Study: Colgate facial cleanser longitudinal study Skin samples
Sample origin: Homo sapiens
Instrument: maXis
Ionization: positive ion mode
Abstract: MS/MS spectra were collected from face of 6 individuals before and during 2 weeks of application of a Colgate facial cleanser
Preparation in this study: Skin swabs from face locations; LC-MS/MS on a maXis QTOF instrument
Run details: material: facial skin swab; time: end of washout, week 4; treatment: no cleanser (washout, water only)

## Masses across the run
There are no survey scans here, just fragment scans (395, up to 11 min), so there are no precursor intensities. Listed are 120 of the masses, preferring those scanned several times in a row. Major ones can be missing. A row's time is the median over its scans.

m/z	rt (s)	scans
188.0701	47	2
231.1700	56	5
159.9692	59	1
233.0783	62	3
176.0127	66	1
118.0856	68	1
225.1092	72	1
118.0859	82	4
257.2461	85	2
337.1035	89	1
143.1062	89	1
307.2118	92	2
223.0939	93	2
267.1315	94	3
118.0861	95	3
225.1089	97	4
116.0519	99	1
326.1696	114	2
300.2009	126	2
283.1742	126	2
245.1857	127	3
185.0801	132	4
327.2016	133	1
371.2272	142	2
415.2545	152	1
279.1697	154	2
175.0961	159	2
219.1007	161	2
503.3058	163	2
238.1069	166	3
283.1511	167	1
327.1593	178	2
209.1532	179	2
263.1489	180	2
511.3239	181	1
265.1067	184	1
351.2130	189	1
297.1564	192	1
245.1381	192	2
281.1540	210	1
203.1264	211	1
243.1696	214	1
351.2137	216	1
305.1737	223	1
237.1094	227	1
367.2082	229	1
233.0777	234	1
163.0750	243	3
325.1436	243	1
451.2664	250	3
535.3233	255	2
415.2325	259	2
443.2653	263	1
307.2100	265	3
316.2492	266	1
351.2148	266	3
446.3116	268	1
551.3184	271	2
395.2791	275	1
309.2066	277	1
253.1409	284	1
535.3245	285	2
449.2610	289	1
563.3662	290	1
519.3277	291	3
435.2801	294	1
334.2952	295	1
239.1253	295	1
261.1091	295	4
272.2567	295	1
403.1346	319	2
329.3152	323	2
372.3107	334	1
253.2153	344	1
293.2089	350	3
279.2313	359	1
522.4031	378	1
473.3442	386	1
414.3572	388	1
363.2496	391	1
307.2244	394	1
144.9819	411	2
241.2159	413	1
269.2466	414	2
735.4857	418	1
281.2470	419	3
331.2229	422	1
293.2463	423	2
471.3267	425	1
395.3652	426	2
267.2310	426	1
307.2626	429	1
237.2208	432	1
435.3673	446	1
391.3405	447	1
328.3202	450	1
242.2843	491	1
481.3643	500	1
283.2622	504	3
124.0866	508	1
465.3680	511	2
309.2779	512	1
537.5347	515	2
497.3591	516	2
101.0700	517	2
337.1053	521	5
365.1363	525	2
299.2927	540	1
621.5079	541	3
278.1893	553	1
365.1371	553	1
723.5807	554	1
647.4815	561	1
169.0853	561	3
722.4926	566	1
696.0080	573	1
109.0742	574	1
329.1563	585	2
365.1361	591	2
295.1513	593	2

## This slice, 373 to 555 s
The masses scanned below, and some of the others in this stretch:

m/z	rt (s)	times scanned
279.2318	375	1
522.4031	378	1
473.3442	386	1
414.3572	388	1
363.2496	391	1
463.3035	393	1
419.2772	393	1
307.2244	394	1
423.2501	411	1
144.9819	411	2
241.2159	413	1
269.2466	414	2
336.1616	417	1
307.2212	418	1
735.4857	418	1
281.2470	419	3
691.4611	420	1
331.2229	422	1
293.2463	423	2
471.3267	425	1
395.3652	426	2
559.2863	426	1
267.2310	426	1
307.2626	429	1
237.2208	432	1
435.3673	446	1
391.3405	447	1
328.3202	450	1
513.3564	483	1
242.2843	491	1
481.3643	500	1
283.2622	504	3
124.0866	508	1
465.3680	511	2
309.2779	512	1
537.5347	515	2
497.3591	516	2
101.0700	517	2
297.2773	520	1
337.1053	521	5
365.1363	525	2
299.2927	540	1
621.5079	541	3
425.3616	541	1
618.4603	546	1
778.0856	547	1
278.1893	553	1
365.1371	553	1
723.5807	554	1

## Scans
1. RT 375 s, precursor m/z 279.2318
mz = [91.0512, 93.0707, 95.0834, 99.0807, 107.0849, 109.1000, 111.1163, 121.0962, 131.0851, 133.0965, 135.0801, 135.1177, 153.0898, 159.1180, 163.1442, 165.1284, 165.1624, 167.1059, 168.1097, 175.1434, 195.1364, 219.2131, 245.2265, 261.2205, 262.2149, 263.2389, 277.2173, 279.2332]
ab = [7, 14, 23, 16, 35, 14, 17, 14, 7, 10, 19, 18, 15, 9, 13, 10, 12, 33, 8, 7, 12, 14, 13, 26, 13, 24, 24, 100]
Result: Ion formula C18H31O2+; adduct and structure open.

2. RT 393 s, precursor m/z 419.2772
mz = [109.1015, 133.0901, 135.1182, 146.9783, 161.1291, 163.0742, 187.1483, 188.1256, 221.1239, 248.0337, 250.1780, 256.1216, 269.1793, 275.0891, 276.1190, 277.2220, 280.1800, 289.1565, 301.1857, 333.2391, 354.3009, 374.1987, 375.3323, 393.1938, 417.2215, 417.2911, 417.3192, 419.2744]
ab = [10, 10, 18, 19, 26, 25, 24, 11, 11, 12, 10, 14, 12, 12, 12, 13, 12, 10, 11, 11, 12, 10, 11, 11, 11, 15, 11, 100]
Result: Fragments with one fitting formula: 109.1015 C8H13+.

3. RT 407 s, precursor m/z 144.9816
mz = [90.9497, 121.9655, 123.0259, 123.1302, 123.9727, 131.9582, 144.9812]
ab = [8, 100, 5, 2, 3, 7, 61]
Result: Likely inorganic or metal-containing ion. (p = 0.80)

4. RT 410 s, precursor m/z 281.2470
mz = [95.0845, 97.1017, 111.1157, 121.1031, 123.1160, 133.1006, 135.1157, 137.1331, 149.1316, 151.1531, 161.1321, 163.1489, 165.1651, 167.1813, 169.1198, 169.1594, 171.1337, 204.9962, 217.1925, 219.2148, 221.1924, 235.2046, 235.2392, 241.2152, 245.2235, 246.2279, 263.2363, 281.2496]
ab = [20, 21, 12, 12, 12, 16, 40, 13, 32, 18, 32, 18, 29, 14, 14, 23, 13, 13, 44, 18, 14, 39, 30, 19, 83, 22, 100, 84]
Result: Ion formula C18H33O2+; adduct and structure open.

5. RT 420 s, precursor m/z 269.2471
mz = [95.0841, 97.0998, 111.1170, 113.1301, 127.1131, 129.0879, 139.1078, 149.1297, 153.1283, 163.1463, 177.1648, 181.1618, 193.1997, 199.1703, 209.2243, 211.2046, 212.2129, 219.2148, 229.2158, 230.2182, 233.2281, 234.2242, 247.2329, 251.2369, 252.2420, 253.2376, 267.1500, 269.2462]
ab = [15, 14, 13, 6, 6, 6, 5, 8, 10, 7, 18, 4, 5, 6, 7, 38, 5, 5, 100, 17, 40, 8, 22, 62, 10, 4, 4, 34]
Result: Ion formula C17H33O2+; adduct and structure open. This scan alone may not settle the call. (p = 0.95).
Peaks:
- 269.2462 = C17H33O2+ (precursor)
- 251.2369 = C17H31O+ (H2O lost)
- 229.2158 = C14H29O2+ (C3H4 lost)
- 211.2046 = C14H27O+ (C3H6O lost)
- 209.2243 = C15H29+ (C2H4O2 lost)
- 199.1703 = C12H23O2+ (C5H10 lost)
- 153.1283 = C10H17O+
- 111.1170 = C8H15+
- 97.0998 = C7H13+
- 95.0841 = C7H11+
Possible structures for C17H32O2 [M+H]+ (probability):
- 5-tridecyloxolan-2-one, CCCCCCCCCCCCCC1CCC(=O)O1 0.11
- something else 0.89

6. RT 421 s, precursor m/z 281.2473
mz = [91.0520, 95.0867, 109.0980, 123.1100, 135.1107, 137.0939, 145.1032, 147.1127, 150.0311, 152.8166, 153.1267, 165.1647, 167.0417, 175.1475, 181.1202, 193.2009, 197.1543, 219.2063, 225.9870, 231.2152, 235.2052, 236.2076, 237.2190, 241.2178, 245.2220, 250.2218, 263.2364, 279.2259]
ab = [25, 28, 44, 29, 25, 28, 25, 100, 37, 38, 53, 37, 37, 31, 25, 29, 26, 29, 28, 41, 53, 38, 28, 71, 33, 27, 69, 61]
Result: Tentative composition C18H33O2+. Some main peaks are unassigned, so the spectrum may be mixed.

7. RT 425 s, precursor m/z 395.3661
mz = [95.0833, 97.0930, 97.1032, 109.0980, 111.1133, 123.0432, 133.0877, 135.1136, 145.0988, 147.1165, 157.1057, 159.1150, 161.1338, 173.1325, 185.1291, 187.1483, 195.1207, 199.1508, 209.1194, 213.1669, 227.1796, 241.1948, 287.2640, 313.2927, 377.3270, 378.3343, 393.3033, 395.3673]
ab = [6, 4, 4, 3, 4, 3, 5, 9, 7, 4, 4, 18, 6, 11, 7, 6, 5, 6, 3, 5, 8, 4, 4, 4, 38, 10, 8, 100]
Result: Tentative composition C29H47+. This scan alone may not settle the call.

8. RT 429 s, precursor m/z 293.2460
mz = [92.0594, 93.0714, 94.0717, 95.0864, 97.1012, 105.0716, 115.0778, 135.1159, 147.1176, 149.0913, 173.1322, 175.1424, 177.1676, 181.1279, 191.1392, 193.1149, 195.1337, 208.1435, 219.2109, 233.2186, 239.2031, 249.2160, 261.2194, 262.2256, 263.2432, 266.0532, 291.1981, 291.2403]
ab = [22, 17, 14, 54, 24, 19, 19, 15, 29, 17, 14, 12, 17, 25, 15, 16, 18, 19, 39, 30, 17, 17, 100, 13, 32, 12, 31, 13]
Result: Tentative composition C19H33O2+. Some main peaks are unassigned, so the spectrum may be mixed.

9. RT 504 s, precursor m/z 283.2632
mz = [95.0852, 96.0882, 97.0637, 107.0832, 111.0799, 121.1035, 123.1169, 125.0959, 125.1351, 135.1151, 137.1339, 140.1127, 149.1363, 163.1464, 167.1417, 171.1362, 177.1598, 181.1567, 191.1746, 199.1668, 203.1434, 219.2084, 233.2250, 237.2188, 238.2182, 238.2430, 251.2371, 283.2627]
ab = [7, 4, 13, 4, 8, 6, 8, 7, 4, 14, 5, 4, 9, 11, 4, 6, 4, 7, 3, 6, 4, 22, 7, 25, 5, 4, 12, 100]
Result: Ion formula C18H35O2+; adduct and structure open. This scan alone may not settle the call.

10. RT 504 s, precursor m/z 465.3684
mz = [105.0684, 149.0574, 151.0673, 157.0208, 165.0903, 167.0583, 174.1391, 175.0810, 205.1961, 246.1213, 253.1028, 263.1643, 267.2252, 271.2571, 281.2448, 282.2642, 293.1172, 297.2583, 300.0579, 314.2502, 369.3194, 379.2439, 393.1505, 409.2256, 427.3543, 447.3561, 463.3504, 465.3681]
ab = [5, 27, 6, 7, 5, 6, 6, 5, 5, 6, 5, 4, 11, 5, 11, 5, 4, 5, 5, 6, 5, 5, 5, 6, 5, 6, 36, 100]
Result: Ion formula C30H50NaO2+; adduct and structure open. Another ion of the same compound would help confirm this.

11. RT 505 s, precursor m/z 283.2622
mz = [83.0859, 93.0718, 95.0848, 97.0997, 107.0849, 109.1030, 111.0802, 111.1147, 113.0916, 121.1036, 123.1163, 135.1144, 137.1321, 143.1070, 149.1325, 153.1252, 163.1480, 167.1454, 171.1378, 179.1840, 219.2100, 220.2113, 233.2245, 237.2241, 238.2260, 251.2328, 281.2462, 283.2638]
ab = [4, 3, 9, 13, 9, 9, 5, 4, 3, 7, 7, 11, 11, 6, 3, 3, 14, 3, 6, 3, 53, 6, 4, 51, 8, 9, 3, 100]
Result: C18H35O2+; most likely C18H34O2 as [M+H]+. No structure assigned.

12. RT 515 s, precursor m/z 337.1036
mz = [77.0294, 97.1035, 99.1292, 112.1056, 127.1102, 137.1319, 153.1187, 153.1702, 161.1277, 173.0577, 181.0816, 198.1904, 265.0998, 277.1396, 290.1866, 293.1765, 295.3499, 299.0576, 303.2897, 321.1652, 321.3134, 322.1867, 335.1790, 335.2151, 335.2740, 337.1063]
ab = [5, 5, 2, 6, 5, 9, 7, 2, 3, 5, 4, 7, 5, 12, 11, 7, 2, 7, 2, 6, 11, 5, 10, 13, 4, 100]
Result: Tentative composition C18H18NaO5+. This scan alone may not settle the call.

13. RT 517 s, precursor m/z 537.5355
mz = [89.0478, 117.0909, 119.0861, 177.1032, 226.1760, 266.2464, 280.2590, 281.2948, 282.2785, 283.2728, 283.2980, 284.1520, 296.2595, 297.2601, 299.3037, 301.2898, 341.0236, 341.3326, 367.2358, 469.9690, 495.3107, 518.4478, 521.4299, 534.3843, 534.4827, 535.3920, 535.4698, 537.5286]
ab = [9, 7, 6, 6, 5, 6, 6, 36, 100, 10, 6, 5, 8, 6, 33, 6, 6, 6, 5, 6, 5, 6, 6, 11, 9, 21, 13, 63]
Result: Fragments with one fitting formula: 119.0861 C9H11+. Tentative formulas, best first: C34H69N2O2+, score 0.31.

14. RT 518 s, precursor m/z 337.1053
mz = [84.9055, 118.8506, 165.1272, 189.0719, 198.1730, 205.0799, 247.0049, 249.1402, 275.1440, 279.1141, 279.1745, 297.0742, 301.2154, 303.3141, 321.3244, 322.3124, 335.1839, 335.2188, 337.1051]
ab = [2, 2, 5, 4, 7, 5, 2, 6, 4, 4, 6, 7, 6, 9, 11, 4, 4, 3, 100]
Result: Tentative composition C18H18NaO5+. This scan alone may not settle the call.

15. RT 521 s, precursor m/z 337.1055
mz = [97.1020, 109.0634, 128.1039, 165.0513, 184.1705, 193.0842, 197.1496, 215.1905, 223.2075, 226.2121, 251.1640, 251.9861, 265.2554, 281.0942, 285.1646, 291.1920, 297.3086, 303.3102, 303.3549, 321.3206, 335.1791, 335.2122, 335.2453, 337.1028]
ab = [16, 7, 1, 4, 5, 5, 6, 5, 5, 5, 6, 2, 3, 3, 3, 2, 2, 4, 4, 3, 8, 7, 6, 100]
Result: Tentative composition C18H18NaO5+. This scan alone may not settle the call.

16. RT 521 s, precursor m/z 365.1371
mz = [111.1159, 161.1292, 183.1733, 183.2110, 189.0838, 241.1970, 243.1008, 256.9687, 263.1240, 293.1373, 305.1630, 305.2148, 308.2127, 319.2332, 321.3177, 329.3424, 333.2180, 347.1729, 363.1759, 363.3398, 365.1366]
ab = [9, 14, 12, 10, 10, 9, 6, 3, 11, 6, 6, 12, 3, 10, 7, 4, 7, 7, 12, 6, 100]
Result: Tentative composition C20H22NaO5+. Another ion of the same compound would help confirm this.

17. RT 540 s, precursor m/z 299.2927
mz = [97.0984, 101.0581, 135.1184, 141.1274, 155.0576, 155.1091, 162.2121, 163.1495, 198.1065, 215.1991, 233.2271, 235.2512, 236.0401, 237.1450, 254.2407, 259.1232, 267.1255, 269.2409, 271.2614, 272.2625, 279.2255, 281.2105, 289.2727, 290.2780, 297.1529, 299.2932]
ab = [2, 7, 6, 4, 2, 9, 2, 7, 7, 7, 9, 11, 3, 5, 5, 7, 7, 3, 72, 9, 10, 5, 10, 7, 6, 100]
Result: Tentative composition C19H39O2+. (p = 0.54).
Peaks:
- 299.2932 = C19H39O2+ (precursor)
- 271.2614 = C17H35O2+ (C2H4 lost)
- 233.2271 = C17H29+
- 215.1991 = C13H27O2+ (C6H12 lost)
- 141.1274 = C9H17O+
Possible structures for C19H38O2 [M+H]+ (probability):
- Ethyl heptadecanoate, CCCCCCCCCCCCCCCCC(=O)OCC 0.15
- FA 19:0, CCCCCCCCCCCCCCCCCCC(=O)O 0.05
- something else 0.80

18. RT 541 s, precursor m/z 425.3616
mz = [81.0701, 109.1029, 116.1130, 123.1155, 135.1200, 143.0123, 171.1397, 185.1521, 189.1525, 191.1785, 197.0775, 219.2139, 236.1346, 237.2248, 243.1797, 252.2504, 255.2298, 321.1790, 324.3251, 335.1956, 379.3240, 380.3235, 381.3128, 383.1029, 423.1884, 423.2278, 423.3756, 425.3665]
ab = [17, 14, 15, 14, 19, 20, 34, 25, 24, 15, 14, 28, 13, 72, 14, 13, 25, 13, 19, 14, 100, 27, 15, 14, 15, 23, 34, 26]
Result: Tentative composition C26H49O4+. Some main peaks are unassigned, so the spectrum may be mixed.

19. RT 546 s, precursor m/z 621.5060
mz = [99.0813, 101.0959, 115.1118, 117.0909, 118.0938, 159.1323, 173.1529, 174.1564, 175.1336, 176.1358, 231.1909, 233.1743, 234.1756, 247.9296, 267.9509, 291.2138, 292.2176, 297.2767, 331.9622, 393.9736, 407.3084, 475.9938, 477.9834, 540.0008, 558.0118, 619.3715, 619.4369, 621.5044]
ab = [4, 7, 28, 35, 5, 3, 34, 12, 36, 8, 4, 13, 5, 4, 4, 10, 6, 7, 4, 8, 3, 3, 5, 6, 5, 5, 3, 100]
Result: Fragments with one fitting formula: 99.0813 C6H11O+. Tentative formulas, best first: C38H69O6+, score 0.40.

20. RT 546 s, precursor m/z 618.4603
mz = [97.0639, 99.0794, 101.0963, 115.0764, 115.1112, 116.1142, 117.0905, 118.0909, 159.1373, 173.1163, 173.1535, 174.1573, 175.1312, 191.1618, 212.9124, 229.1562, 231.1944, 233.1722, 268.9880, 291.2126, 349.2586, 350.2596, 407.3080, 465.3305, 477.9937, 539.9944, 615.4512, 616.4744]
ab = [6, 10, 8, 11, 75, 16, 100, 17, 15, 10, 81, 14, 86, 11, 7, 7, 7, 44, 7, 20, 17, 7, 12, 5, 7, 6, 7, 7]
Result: Fragments with one fitting formula: 115.0764 C6H11O2+.

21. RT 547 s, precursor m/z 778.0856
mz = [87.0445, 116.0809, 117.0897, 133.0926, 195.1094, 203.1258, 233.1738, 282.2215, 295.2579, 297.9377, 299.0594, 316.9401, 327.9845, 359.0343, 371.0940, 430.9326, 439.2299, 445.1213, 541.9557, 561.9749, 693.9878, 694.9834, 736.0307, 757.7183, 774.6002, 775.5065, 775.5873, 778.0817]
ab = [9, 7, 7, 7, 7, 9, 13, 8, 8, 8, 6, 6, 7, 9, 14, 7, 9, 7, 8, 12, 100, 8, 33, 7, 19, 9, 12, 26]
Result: Fragments with one fitting formula: 116.0809 C4H10N3O+, 87.0445 C4H7O2+.

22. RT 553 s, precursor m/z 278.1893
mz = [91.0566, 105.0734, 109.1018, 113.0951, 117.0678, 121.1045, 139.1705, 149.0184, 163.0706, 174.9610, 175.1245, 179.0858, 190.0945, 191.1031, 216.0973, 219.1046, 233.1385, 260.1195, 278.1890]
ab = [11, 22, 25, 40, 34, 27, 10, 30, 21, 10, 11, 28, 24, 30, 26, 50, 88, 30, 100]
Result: Tentative composition C20H24N+. Some main peaks are unassigned, so the spectrum may be mixed.

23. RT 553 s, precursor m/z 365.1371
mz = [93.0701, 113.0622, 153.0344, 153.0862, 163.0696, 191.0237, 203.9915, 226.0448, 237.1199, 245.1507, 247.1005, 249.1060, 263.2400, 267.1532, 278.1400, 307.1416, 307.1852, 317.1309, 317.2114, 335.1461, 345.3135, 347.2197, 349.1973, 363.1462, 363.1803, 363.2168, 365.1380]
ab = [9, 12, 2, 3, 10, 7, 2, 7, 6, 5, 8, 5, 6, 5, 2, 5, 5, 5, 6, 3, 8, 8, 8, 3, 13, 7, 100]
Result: Tentative composition C20H22NaO5+. Another ion of the same compound would help confirm this.

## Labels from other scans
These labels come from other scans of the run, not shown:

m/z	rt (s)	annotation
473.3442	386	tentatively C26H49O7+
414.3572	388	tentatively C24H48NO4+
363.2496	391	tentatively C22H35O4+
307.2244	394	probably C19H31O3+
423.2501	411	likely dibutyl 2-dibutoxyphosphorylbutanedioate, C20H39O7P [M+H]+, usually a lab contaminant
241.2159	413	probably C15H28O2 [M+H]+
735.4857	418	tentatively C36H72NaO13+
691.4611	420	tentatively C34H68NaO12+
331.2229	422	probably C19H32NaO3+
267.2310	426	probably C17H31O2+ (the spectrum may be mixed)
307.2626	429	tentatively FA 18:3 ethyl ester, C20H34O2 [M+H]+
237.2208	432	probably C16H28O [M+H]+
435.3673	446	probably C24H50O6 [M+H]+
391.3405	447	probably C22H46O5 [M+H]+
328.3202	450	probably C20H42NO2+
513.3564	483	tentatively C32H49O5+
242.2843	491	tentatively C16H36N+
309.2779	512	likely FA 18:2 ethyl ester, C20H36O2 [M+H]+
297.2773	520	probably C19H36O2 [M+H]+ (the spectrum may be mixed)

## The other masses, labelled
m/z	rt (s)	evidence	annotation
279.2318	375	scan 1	probably C18H31O2+
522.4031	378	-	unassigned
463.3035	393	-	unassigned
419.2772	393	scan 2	unassigned
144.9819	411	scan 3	probably an inorganic or metal-containing ion
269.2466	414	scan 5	probably C17H33O2+
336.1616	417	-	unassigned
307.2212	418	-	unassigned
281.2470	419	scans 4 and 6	probably C18H33O2+
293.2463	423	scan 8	tentatively C19H33O2+ (the spectrum may be mixed)
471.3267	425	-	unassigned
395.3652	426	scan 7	tentatively C29H47+
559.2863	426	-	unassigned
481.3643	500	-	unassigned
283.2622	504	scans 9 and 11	probably C18H34O2 [M+H]+
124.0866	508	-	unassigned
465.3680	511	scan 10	probably C30H50NaO2+
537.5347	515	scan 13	unassigned
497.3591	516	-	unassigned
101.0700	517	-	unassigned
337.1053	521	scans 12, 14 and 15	tentatively C18H18NaO5+
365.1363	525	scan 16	tentatively C20H22NaO5+
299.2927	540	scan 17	tentatively C19H39O2+
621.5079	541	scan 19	unassigned
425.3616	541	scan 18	tentatively C26H49O4+ (the spectrum may be mixed)
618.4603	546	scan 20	unassigned
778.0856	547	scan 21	unassigned
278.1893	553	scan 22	tentatively C20H24N+ (the spectrum may be mixed)
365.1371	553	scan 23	tentatively C20H22NaO5+
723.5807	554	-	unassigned